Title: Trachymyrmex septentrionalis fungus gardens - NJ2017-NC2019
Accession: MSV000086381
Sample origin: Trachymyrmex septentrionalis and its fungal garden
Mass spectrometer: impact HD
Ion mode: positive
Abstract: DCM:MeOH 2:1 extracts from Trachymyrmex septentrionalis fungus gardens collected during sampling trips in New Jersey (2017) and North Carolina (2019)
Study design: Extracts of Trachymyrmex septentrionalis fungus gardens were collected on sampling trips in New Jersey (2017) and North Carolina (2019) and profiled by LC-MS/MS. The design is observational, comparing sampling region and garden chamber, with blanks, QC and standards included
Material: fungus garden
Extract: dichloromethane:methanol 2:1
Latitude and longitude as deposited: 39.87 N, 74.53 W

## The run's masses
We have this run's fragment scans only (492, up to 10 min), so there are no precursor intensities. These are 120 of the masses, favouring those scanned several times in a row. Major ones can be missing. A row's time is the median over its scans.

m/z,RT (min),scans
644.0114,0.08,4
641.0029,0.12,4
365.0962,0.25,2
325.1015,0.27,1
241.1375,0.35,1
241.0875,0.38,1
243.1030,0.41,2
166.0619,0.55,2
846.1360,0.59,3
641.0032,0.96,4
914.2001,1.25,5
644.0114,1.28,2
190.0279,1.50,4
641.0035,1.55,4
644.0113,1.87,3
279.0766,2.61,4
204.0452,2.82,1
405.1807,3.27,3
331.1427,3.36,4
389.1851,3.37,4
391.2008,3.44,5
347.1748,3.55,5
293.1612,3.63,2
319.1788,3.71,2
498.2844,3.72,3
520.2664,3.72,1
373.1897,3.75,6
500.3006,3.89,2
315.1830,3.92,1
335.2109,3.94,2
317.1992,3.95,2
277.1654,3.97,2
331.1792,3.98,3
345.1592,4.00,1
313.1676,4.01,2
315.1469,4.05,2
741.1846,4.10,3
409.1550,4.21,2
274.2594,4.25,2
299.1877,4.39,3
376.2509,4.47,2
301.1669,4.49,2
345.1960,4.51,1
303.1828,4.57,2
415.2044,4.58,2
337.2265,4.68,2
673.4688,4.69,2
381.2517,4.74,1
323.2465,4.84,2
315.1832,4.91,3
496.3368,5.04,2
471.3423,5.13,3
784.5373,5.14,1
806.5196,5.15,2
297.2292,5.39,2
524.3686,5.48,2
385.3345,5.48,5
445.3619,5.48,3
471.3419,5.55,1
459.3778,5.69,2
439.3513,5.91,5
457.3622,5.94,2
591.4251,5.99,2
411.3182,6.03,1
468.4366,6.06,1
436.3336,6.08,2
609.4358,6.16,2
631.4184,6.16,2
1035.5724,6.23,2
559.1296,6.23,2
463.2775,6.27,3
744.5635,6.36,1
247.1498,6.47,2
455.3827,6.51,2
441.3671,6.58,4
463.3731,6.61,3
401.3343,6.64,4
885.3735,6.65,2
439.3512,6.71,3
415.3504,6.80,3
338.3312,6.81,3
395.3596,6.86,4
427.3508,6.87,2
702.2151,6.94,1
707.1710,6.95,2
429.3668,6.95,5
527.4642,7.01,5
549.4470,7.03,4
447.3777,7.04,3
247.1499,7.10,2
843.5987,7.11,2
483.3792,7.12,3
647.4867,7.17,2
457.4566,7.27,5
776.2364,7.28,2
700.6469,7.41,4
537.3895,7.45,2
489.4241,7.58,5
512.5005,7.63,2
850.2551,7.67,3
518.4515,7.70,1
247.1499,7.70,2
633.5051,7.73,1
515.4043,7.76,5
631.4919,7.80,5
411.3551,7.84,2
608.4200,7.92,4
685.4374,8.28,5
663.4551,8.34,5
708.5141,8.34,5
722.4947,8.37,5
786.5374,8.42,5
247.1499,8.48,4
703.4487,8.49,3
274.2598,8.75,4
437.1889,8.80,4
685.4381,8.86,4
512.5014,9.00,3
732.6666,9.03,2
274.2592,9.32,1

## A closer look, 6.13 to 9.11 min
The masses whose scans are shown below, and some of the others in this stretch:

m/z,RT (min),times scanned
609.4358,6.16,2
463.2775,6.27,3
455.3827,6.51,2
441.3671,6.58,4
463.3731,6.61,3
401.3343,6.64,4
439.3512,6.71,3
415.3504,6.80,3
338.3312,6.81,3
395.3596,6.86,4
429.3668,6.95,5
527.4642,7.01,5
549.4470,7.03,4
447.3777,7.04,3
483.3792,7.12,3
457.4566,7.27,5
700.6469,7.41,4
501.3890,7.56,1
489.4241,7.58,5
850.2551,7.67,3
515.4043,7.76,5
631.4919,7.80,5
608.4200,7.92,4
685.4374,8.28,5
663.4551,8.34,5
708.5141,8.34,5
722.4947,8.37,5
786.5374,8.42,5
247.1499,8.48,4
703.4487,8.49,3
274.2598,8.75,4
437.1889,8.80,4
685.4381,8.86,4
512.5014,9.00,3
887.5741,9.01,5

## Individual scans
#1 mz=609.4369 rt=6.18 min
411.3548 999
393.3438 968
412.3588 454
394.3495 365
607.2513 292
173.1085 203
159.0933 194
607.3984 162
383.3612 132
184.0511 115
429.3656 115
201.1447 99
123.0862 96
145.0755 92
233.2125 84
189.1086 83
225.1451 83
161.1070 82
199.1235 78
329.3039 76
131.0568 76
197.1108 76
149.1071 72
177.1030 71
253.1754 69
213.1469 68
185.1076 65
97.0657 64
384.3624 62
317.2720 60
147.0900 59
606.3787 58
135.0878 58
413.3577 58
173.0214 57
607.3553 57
Tentative composition C35H61O8+. Another ion of the same compound would help confirm this.

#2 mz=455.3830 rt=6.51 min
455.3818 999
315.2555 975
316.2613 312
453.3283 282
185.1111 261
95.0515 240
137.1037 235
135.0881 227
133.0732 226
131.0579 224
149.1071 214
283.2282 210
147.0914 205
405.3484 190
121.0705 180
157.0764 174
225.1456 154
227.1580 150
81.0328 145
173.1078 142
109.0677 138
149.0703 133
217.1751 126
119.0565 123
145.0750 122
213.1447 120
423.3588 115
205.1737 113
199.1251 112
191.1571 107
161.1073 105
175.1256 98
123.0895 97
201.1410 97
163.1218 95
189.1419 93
Low-mass fragments fit 173.1078 C11H13N2+, 161.1073 C10H13N2+, 157.0764 C10H9N2+, 149.1071 C9H13N2+, 147.0914 C9H11N2+.

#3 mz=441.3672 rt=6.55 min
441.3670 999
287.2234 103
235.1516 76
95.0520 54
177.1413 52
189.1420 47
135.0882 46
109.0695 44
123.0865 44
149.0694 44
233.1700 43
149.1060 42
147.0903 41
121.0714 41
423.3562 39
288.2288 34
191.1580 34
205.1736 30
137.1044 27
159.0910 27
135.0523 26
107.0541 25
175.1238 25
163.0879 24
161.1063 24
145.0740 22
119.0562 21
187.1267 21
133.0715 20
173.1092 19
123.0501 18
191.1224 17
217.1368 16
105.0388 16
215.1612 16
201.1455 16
Neutral losses: H2O to 423.3562.

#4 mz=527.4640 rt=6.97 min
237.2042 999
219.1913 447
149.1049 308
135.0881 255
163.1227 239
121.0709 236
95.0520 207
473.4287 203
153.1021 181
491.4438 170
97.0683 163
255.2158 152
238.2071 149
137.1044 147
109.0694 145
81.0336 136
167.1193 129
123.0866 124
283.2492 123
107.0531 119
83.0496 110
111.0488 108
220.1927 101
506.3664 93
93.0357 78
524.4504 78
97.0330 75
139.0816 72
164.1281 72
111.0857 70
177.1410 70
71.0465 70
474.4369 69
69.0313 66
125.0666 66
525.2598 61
Low-mass fragments fit 163.1227 C10H15N2+, 153.1021 C8H13N2O+, 83.0496 C5H7O+, 81.0336 C5H5O+.

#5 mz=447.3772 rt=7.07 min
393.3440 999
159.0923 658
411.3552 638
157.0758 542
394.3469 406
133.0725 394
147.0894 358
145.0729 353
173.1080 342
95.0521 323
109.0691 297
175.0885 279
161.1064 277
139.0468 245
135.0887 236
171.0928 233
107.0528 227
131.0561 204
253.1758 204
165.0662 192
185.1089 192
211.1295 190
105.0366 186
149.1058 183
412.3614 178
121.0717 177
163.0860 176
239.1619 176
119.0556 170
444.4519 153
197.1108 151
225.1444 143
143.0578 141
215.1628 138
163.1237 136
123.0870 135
Neutral losses: 2 H2O to 411.3552, 3 H2O to 393.3440. Low-mass fragments fit 157.0758 C10H9N2+.

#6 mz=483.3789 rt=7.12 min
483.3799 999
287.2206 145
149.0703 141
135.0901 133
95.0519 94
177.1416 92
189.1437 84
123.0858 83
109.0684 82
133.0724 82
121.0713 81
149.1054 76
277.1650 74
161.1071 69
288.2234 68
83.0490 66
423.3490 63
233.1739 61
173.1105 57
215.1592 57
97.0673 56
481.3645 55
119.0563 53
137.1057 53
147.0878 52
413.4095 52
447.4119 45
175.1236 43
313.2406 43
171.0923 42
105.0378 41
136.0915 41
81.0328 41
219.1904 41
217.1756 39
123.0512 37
Low-mass fragments fit 161.1071 C10H13N2+, 83.0490 C5H7O+.

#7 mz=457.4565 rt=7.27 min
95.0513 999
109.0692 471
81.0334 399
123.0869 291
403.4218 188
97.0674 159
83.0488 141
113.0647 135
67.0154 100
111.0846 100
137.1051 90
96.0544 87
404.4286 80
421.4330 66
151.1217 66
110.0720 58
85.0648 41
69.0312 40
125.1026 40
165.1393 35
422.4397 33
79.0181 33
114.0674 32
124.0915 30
Low-mass fragments fit 83.0488 C5H7O+, 81.0334 C5H5O+.

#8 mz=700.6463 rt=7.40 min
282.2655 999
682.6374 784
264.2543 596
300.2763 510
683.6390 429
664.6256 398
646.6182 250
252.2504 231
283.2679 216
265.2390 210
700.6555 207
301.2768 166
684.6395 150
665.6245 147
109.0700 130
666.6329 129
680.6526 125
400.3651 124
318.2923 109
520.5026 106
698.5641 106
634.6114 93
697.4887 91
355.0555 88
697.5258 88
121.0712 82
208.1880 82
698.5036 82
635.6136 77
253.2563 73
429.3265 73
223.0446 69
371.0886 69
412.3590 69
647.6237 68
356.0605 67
Tentative composition C42H86NO6+. A better scan would help confirm this.

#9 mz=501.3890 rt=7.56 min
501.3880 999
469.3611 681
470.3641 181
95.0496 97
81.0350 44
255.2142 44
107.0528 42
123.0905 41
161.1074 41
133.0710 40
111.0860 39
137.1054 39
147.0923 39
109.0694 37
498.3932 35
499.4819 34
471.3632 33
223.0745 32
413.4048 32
Neutral losses: CH4O to 469.3611. Low-mass fragments fit 161.1074 C10H13N2+, 95.0496 C6H7O+.

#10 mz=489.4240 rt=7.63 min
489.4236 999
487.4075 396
Candidate ion formulas, none certain: C31H57N2S+ 0.09.

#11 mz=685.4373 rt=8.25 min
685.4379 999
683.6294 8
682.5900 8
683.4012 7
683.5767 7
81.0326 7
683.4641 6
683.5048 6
Ion formula C42H63NaO4P+; adduct and structure open. Another ion of the same compound would help confirm this.

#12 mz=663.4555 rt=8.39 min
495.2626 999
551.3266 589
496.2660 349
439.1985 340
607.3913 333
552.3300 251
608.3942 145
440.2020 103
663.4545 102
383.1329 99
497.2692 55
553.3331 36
Ion formula C42H64O4P+; adduct and structure open. A better scan would help confirm this.

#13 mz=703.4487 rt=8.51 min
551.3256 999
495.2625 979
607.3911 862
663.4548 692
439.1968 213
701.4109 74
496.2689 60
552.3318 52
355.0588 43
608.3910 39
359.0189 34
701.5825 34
Tentative composition C42H65NaO5P+. Estimated probability 0.87.
Annotated peaks: 495.2625: C28H41NaO4P+; 551.3256: C32H49NaO4P+ (C10H16O lost); 607.3911: C38H56O4P+ (C4H9NaO lost); 663.4548: C42H64O4P+ (HNaO lost)

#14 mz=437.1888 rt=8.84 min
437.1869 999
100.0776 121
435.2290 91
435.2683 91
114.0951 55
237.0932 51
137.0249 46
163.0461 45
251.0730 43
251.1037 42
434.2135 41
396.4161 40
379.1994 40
Tentative composition C25H29N2O3S+. A better scan would help confirm this.

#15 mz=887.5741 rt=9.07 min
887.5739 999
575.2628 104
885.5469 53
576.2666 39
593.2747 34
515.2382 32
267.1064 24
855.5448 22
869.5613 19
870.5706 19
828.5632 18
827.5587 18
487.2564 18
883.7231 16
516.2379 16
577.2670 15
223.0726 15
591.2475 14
Neutral losses: H2O to 869.5613, CH4O to 855.5448.

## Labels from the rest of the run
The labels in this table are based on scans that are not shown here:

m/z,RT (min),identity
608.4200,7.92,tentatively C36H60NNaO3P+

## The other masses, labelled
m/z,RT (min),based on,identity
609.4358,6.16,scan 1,tentatively C35H61O8+
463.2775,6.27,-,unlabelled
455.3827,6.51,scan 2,unlabelled
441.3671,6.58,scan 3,unlabelled
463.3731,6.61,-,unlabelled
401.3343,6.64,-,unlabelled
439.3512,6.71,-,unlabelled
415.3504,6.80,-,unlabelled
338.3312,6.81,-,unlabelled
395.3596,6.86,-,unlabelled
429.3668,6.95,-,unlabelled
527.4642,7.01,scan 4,unlabelled
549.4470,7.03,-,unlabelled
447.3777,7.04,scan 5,unlabelled
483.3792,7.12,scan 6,unlabelled
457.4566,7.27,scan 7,unlabelled
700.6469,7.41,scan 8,tentatively C42H86NO6+
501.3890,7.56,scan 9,unlabelled
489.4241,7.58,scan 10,unlabelled
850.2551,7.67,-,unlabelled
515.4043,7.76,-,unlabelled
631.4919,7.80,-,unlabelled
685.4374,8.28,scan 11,probably C42H63NaO4P+
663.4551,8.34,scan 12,probably C42H64O4P+
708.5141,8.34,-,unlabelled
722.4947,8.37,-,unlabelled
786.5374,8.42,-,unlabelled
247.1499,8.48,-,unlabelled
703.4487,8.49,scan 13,tentatively C42H65NaO5P+
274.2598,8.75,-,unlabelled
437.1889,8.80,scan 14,tentatively C25H29N2O3S+
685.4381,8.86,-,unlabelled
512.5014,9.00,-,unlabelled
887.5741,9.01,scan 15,unlabelled